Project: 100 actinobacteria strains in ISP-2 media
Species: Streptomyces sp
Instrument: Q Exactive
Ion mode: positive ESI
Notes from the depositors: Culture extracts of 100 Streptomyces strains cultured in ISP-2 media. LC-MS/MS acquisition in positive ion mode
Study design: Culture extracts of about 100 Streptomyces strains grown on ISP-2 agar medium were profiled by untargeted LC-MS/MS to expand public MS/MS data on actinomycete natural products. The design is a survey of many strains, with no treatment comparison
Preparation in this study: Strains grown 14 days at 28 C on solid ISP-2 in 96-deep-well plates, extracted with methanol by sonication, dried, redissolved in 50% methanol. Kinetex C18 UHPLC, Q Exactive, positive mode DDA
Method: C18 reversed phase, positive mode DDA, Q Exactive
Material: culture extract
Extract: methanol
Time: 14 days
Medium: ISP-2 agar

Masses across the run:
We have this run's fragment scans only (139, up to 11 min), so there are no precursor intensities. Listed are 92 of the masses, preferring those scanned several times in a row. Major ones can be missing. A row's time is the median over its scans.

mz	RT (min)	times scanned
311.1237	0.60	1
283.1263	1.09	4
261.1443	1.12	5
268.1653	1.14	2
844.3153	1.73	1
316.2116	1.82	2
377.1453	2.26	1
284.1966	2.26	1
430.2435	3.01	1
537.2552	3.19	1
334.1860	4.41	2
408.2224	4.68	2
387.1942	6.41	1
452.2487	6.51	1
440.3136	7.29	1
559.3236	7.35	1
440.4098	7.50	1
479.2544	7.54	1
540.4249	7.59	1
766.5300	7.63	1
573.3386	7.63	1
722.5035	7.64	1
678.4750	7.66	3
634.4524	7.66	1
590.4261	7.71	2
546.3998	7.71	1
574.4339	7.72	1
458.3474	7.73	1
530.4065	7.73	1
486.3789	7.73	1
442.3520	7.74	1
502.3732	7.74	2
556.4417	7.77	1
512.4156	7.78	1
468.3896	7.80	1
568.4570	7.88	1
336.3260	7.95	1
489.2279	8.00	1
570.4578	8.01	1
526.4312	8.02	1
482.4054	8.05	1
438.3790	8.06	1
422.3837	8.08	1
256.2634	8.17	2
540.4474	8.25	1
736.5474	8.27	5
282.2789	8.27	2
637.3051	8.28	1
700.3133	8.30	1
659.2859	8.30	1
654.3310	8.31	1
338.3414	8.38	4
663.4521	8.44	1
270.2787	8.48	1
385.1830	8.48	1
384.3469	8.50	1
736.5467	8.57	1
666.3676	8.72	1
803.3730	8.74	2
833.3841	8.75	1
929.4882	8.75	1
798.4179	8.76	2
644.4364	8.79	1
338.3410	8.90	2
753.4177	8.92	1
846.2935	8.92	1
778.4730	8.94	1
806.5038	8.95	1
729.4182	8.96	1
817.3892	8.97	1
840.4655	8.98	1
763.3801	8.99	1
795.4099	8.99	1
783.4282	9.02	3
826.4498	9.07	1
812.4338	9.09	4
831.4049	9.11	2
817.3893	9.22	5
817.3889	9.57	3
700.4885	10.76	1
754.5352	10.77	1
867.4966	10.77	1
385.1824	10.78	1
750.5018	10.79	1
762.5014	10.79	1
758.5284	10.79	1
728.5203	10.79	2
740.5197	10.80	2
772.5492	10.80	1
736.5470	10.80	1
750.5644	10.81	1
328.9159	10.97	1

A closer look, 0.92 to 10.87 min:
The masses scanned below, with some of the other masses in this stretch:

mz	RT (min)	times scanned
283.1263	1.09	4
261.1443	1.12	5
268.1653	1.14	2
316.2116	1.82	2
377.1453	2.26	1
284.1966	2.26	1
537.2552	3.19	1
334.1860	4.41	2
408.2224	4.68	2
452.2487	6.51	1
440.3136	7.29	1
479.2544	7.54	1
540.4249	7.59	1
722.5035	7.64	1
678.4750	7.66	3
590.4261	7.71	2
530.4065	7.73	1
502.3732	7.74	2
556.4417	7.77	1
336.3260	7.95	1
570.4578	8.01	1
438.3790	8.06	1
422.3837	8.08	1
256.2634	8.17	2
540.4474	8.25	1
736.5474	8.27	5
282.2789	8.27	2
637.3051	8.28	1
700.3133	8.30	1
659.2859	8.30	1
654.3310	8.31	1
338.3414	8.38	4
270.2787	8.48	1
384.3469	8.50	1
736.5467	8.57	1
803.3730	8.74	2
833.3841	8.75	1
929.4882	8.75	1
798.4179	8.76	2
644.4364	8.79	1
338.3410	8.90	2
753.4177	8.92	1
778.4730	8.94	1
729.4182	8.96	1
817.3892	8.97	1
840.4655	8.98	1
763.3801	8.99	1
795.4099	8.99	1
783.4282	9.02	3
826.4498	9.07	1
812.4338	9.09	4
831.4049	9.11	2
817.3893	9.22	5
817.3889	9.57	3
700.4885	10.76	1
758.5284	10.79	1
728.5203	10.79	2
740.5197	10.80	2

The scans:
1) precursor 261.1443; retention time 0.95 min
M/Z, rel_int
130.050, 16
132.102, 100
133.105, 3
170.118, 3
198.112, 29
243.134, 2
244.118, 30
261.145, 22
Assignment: Tentatively gamma-Glutamylleucine, CC(C)CC(NC(=O)CCC(N)C(=O)O)C(=O)O or a related isomer (C11H20N2O5, [M+H]+). Confidence 0.67.
Assigned peaks: 130.050: C5H8NO3+; 132.102: C6H14NO2+; 198.112: C10H16NO3+ (CH5NO2 lost); 244.118: C11H18NO5+ (NH3 lost); 261.145: precursor

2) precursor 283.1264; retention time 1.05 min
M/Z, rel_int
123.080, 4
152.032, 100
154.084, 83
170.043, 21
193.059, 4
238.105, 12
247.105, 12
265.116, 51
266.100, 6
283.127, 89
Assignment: Appears at about the same time as scan 1, and together they fit one molecule, C11H20N2O5, as [M+H]+ there and [M+Na]+ here. Tentatively gamma-Glutamylleucine, CC(C)CC(NC(=O)CCC(N)C(=O)O)C(=O)O or a related isomer (C11H20N2O5, [M+Na]+). Confidence 0.54. Class: Carboxylic acids and derivatives.
Assigned peaks: 123.080: C8H11O+; 152.032: C5H7NNaO3+; 154.084: C6H13NNaO2+; 170.043: C5H9NNaO4+; 238.105: C10H17NNaO4+ (CH3NO lost); 265.116: C11H18N2NaO4+ (H2O lost); 266.100: C11H17NNaO5+ (NH3 lost); 283.127: precursor
Structure candidates for C11H20N2O5 [M+Na]+, most likely first: 0.15 gamma-Glutamylleucine, CC(C)CC(NC(=O)CCC(N)C(=O)O)C(=O)O; 0.05 gamma-Glu-Ile, CCC(C)C(NC(=O)CCC(N)C(=O)O)C(=O)O; 0.80 none of these

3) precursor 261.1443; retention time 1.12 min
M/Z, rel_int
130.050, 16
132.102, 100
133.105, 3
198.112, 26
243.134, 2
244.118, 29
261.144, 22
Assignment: Tentatively gamma-Glutamylleucine, CC(C)CC(NC(=O)CCC(N)C(=O)O)C(=O)O or a related isomer (C11H20N2O5, [M+H]+). Confidence 0.67.
Assigned peaks: 130.050: C5H8NO3+; 132.102: C6H14NO2+; 198.112: C10H16NO3+ (CH5NO2 lost); 244.118: C11H18NO5+ (NH3 lost); 261.144: precursor

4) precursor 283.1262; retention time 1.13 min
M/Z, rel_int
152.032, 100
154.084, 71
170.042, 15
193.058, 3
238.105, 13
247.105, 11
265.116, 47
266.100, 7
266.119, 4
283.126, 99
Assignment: Elutes with scan 1, and the two masses fit one molecule, C11H20N2O5, as [M+H]+ there and [M+Na]+ here. Tentatively gamma-Glutamylleucine, CC(C)CC(NC(=O)CCC(N)C(=O)O)C(=O)O or a related isomer (C11H20N2O5, [M+Na]+). Confidence 0.54. Class: Carboxylic acids and derivatives.
Assigned peaks: 152.032: C5H7NNaO3+; 154.084: C6H13NNaO2+; 170.042: C5H9NNaO4+; 238.105: C10H17NNaO4+ (CH3NO lost); 265.116: C11H18N2NaO4+ (H2O lost); 266.100: C11H17NNaO5+ (NH3 lost); 283.126: precursor
Structure candidates for C11H20N2O5 [M+Na]+, most likely first: 0.15 gamma-Glutamylleucine, CC(C)CC(NC(=O)CCC(N)C(=O)O)C(=O)O; 0.05 gamma-Glu-Ile, CCC(C)C(NC(=O)CCC(N)C(=O)O)C(=O)O; 0.80 none of these

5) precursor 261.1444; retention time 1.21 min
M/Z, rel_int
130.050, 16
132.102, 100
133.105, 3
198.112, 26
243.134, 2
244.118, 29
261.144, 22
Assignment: Tentatively gamma-Glutamylleucine, CC(C)CC(NC(=O)CCC(N)C(=O)O)C(=O)O or a related isomer (C11H20N2O5, [M+H]+). Confidence 0.67.
Assigned peaks: 130.050: C5H8NO3+; 132.102: C6H14NO2+; 198.112: C10H16NO3+ (CH5NO2 lost); 244.118: C11H18NO5+ (NH3 lost); 261.144: precursor

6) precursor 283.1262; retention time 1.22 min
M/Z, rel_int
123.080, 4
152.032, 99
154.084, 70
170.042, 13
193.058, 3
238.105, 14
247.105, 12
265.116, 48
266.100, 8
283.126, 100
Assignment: This mass peaks at the same time as that of scan 1, and the two masses fit one molecule, C11H20N2O5, as [M+H]+ there and [M+Na]+ here. Tentatively gamma-Glutamylleucine, CC(C)CC(NC(=O)CCC(N)C(=O)O)C(=O)O or a related isomer (C11H20N2O5, [M+Na]+). Confidence 0.54.
Assigned peaks: 152.032: C5H7NNaO3+; 154.084: C6H13NNaO2+; 170.042: C5H9NNaO4+; 238.105: C10H17NNaO4+ (CH3NO lost); 265.116: C11H18N2NaO4+ (H2O lost); 266.100: C11H17NNaO5+ (NH3 lost); 283.126: precursor
Structure candidates for C11H20N2O5 [M+Na]+, most likely first: 0.15 gamma-Glutamylleucine, CC(C)CC(NC(=O)CCC(N)C(=O)O)C(=O)O; 0.05 gamma-Glu-Ile, CCC(C)C(NC(=O)CCC(N)C(=O)O)C(=O)O; 0.80 none of these

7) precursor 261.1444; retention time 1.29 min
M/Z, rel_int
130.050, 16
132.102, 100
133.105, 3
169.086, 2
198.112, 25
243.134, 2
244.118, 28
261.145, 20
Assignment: Tentatively gamma-Glutamylleucine, CC(C)CC(NC(=O)CCC(N)C(=O)O)C(=O)O or a related isomer (C11H20N2O5, [M+H]+). Confidence 0.67.
Assigned peaks: 130.050: C5H8NO3+; 132.102: C6H14NO2+; 198.112: C10H16NO3+ (CH5NO2 lost); 244.118: C11H18NO5+ (NH3 lost); 261.145: precursor

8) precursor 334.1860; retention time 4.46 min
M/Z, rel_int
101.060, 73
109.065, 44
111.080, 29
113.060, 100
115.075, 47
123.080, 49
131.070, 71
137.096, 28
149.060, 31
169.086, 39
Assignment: Ion C15H28NO7+, likely [M+NH4]+ of C15H24O7; structure open. Confidence 0.87.
Assigned peaks: 101.060: C5H9O2+; 109.065: C7H9O+; 111.080: C7H11O+; 113.060: C6H9O2+; 115.075: C6H11O2+; 123.080: C8H11O+; 131.070: C6H11O3+; 137.096: C9H13O+; 149.060: C9H9O2+; 169.086: C9H13O3+

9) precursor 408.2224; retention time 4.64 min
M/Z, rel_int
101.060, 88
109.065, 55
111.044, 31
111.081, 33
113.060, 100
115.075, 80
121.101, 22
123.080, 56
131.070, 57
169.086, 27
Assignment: Ion C18H34NO9+, likely [M+NH4]+ of C18H30O9; structure open. Confidence 0.76.
Assigned peaks: 101.060: C5H9O2+; 109.065: C7H9O+; 111.044: C6H7O2+; 111.081: C7H11O+; 113.060: C6H9O2+; 115.075: C6H11O2+; 121.101: C9H13+; 123.080: C8H11O+; 131.070: C6H11O3+; 169.086: C9H13O3+

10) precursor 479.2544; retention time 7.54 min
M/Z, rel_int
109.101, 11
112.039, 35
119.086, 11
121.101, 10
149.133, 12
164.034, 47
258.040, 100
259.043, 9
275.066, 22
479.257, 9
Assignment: Ion formula probably C28H35N2O5+. Confidence 0.55.
Assigned peaks: 109.101: C8H13+; 112.039: C5H6NO2+; 119.086: C9H11+; 121.101: C9H13+; 149.133: C11H17+; 164.034: C8H6NO3+; 258.040: C13H8NO5+; 275.066: C13H11N2O5+; 479.257: precursor
Structure candidates for C28H34N2O5 [M+H]+, most likely first: 0.10 CC(C)=CCCC(C)=CCCC(C)=CCN1C(=O)c2c(O)ccc(O)c2Nc2c(O)cc(O)cc21 (in silico); 0.90 none of these

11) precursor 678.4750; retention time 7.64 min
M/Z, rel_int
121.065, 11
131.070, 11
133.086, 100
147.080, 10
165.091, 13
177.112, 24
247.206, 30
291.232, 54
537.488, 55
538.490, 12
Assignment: Tentatively CCCCCCCCCc1ccc(OCCOCCOCCOCCOCCOCCOCCOCCOCCOCCO)cc1 or a related isomer (C35H64O11, [M+NH4]+). Confidence 0.52.
Assigned peaks: 121.065: C8H9O+; 131.070: C6H11O3+; 133.086: C6H13O3+; 147.080: C10H11O+; 165.091: C10H13O2+; 177.112: C8H17O4+; 247.206: C17H27O+; 291.232: C19H31O2+; 537.488: C34H65O4+
Structure candidates for C35H64O11 [M+NH4]+, most likely first: 0.20 CCCCCCCCCc1ccc(OCCOCCOCCOCCOCCOCCOCCOCCOCCOCCO)cc1; 0.03 CCCCCC(C)(CC)c1ccc(OCCOCCOCCOCCOCCOCCOCCOCCOCCOCCO)cc1; 0.77 none of these

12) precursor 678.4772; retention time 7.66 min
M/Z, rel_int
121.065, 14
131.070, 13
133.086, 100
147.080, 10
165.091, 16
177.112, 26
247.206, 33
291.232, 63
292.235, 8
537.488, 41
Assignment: Tentatively CCCCCCCCCc1ccc(OCCOCCOCCOCCOCCOCCOCCOCCOCCOCCO)cc1 or a related isomer (C35H64O11, [M+NH4]+). Confidence 0.52.
Assigned peaks: 121.065: C8H9O+; 131.070: C6H11O3+; 133.086: C6H13O3+; 147.080: C10H11O+; 165.091: C10H13O2+; 177.112: C8H17O4+; 247.206: C17H27O+; 291.232: C19H31O2+; 537.488: C34H65O4+
Structure candidates for C35H64O11 [M+NH4]+, most likely first: 0.20 CCCCCCCCCc1ccc(OCCOCCOCCOCCOCCOCCOCCOCCOCCOCCO)cc1; 0.03 CCCCCC(C)(CC)c1ccc(OCCOCCOCCOCCOCCOCCOCCOCCOCCOCCO)cc1; 0.77 none of these

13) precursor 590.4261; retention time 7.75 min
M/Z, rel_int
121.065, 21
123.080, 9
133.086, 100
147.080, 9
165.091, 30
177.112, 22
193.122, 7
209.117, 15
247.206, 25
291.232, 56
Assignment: Tentatively CCCCCCCCCc1ccc(OCCOCCOCCOCCOCCOCCOCCOCCO)cc1 or a related isomer (C31H56O9, [M+NH4]+). Confidence 0.52.
Assigned peaks: 121.065: C8H9O+; 123.080: C8H11O+; 147.080: C10H11O+; 165.091: C10H13O2+; 193.122: C12H17O2+; 209.117: C12H17O3+; 247.206: C17H27O+; 291.232: C19H31O2+
Structure candidates for C31H56O9 [M+NH4]+, most likely first: 0.32 CCCCCCCCCc1ccc(OCCOCCOCCOCCOCCOCCOCCOCCO)cc1; 0.06 CCCCCCC(C)(C)c1ccc(OCCOCCOCCOCCOCCOCCOCCOCCO)cc1; 0.04 CCC(C)CCC(CC)c1ccc(OCCOCCOCCOCCOCCOCCOCCOCCO)cc1; 0.04 CCCCC(CCCC)c1ccc(OCCOCCOCCOCCOCCOCCOCCOCCO)cc1; 0.03 CCCCCC(C)(CC)c1ccc(OCCOCCOCCOCCOCCOCCOCCOCCO)cc1; 0.51 none of these

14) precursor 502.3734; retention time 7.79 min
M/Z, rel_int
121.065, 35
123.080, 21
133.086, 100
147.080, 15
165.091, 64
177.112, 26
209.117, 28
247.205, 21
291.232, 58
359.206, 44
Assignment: Tentatively CCCCCCCCCc1ccc(OCCOCCOCCOCCOCCOCCO)cc1 or a related isomer (C27H48O7, [M+NH4]+). Confidence 0.51.
Assigned peaks: 121.065: C8H9O+; 123.080: C8H11O+; 147.080: C10H11O+; 165.091: C10H13O2+; 209.117: C12H17O3+; 247.205: C17H27O+; 359.206: C18H31O7+
Structure candidates for C27H48O7 [M+NH4]+, most likely first: 0.37 CCCCCCCCCc1ccc(OCCOCCOCCOCCOCCOCCO)cc1; 0.29 CCCCCCC(C)(C)c1ccc(OCCOCCOCCOCCOCCOCCO)cc1; 0.04 CCC(C)CCC(CC)c1ccc(OCCOCCOCCOCCOCCOCCO)cc1; 0.30 none of these

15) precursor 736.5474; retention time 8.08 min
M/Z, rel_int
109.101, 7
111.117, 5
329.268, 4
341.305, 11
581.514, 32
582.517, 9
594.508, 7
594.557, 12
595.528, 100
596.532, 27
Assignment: Ion formula probably C39H79NO9P+. Confidence 0.74. Class: Glycerophospholipids.
Assigned peaks: 109.101: C8H13+; 111.117: C8H15+; 341.305: C21H41O3+; 581.514: C36H69O5+; 594.508: C36H68NO5+; 595.528: C37H71O5+

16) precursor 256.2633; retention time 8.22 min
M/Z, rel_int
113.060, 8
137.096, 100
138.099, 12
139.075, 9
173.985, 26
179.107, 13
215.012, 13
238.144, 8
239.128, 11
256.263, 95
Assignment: Unknown.

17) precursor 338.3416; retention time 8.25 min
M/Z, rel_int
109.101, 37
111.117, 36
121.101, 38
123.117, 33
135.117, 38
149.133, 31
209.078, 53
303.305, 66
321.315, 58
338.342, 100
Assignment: Tentatively the lipid FA 22:1 amide (C22H43NO, [M+H]+). Confidence 0.58.
Assigned peaks: 109.101: C8H13+; 111.117: C8H15+; 121.101: C9H13+; 123.117: C9H15+; 135.117: C10H15+; 149.133: C11H17+; 303.305: C22H39+ (H2O + NH3 lost); 321.315: C22H41O+ (NH3 lost); 338.342: precursor

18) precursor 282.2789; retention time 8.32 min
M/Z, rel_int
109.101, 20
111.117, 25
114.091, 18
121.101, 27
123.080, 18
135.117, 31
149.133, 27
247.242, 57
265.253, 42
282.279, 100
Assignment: Tentatively the lipid FA 18:1 amide (C18H35NO, [M+H]+). Confidence 0.52.
Assigned peaks: 109.101: C8H13+; 111.117: C8H15+; 114.091: C6H12NO+; 121.101: C9H13+; 123.080: C8H11O+; 135.117: C10H15+; 149.133: C11H17+; 247.242: C18H31+ (H2O + NH3 lost); 265.253: C18H33O+ (NH3 lost); 282.279: precursor

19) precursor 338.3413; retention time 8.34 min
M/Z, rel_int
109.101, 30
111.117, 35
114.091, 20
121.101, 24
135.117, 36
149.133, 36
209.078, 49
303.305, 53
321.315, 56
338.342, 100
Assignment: Tentatively the lipid FA 22:1 amide (C22H43NO, [M+H]+). Confidence 0.59.
Assigned peaks: 109.101: C8H13+; 111.117: C8H15+; 114.091: C6H12NO+; 121.101: C9H13+; 135.117: C10H15+; 149.133: C11H17+; 303.305: C22H39+ (H2O + NH3 lost); 321.315: C22H41O+ (NH3 lost); 338.342: precursor

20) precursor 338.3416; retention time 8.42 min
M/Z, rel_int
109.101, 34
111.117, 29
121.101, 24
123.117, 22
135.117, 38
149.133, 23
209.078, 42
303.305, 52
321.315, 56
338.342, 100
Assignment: Tentatively the lipid FA 22:1 amide (C22H43NO, [M+H]+). Confidence 0.59.
Assigned peaks: 109.101: C8H13+; 111.117: C8H15+; 121.101: C9H13+; 123.117: C9H15+; 135.117: C10H15+; 149.133: C11H17+; 303.305: C22H39+ (H2O + NH3 lost); 321.315: C22H41O+ (NH3 lost); 338.342: precursor

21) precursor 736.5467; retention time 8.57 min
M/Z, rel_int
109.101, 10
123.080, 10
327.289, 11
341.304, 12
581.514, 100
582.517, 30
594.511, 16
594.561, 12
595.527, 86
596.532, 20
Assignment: Tentatively the lipid PE 34:0;O (C39H78NO9P, [M+H]+). Confidence 0.57.
Assigned peaks: 109.101: C8H13+; 123.080: C8H11O+; 327.289: C20H39O3+; 341.304: C21H41O3+; 581.514: C36H69O5+; 594.511: C36H68NO5+; 595.527: C37H71O5+

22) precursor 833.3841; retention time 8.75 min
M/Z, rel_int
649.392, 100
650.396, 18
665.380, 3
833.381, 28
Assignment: Ion formula probably C43H58N2NaO13+.

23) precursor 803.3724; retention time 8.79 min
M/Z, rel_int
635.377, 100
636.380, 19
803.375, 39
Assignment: Ion formula probably C40H51N8O10+.

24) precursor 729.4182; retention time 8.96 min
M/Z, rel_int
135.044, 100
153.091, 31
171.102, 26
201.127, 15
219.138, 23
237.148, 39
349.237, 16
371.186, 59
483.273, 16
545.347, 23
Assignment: Formula candidates: C34H66O14P+ 0.21; C41H61O11+ 0.17.

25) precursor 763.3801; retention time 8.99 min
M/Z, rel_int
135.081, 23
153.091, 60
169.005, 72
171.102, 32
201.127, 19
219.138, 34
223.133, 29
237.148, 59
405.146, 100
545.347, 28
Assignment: Ion formula probably C42H55N2O11+. Confidence 0.58.
Assigned peaks: 135.081: C9H11O+; 153.091: C9H13O2+; 171.102: C9H15O3+; 201.127: C14H17O+; 219.138: C14H19O2+; 223.133: C13H19O3+; 237.148: C14H21O3+; 545.347: C32H49O7+

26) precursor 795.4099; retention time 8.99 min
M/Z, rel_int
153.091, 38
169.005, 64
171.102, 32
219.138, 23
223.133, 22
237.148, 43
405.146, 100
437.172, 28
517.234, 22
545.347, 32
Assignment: Unassigned.

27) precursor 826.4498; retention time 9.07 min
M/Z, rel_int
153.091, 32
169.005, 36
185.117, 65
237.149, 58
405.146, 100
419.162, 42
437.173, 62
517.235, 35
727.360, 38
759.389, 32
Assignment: No confident match or formula.

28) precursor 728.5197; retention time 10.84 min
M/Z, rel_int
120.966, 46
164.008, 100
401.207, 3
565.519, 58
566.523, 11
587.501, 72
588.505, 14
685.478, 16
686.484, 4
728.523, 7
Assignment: Tentatively the lipid PE 33:0 (C38H76NO8P, [M+Na]+). Confidence 0.58.
Assigned peaks: 164.008: C2H8NNaO4P+; 587.501: C36H68NaO4+; 685.478: C36H71NaO8P+ (C2H5N lost); 728.523: precursor

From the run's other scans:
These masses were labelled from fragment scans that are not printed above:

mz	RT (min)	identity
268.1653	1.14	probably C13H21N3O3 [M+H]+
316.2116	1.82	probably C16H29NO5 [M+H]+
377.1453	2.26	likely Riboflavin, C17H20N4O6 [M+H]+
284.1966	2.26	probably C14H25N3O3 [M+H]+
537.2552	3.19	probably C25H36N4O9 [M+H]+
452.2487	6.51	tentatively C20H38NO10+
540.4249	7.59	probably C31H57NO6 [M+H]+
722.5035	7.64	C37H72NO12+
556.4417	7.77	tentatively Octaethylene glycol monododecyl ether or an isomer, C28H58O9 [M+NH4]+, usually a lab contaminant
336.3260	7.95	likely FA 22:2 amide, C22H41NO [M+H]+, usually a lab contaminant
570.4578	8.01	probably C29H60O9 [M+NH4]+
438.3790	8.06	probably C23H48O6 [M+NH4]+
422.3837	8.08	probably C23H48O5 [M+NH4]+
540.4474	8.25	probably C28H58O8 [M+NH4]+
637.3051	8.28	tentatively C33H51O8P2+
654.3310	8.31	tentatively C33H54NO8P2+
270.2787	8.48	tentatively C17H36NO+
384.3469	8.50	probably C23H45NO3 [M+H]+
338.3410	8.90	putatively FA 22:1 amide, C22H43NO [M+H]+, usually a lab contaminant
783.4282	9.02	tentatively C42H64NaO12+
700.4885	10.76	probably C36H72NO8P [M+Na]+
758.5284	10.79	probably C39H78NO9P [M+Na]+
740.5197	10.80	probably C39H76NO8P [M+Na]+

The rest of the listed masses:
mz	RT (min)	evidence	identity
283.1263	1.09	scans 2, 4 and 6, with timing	probably [M+Na]+ of the molecule that gives 261.1443 (tentatively gamma-Glutamylleucine or an isomer)
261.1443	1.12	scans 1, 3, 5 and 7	tentatively gamma-Glutamylleucine or an isomer, C11H20N2O5 [M+H]+
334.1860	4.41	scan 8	probably C15H24O7 [M+NH4]+
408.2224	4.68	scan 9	probably C18H30O9 [M+NH4]+
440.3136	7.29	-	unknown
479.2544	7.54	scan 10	tentatively C28H35N2O5+
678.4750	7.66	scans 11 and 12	tentatively CCCCCCCCCc1ccc(OCCOCCOCCOCCOCCOCCOCCOCCOCCOCCO)cc1 or an isomer, C35H64O11 [M+NH4]+, usually a lab contaminant
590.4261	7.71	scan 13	tentatively CCCCCCCCCc1ccc(OCCOCCOCCOCCOCCOCCOCCOCCO)cc1 or an isomer, C31H56O9 [M+NH4]+, usually a lab contaminant
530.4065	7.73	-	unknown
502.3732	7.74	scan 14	tentatively CCCCCCCCCc1ccc(OCCOCCOCCOCCOCCOCCO)cc1 or an isomer, C27H48O7 [M+NH4]+, usually a lab contaminant
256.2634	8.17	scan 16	unknown
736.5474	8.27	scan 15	tentatively C39H79NO9P+
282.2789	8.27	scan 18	tentatively FA 18:1 amide, C18H35NO [M+H]+, usually a lab contaminant
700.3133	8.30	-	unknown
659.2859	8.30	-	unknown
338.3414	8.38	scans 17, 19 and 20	tentatively FA 22:1 amide, C22H43NO [M+H]+, usually a lab contaminant
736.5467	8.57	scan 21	tentatively PE 34:0;O, C39H78NO9P [M+H]+
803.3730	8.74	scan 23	tentatively C40H51N8O10+
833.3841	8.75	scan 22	tentatively C43H58N2NaO13+
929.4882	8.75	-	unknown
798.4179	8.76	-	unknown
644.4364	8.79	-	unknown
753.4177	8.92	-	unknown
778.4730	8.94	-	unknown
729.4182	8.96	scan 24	unknown
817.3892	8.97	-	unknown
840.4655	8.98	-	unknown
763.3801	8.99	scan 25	tentatively C42H55N2O11+
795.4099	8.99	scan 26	unknown
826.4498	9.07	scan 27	unknown
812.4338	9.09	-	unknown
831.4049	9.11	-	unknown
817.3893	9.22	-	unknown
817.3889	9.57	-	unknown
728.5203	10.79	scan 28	tentatively PE 33:0, C38H76NO8P [M+Na]+

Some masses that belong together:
- At 1.12 min, 2 masses probably come from one molecule, tentatively gamma-Glutamylleucine or an isomer (C11H20N2O5): 261.1443 [M+H]+ and 283.1263 [M+Na]+.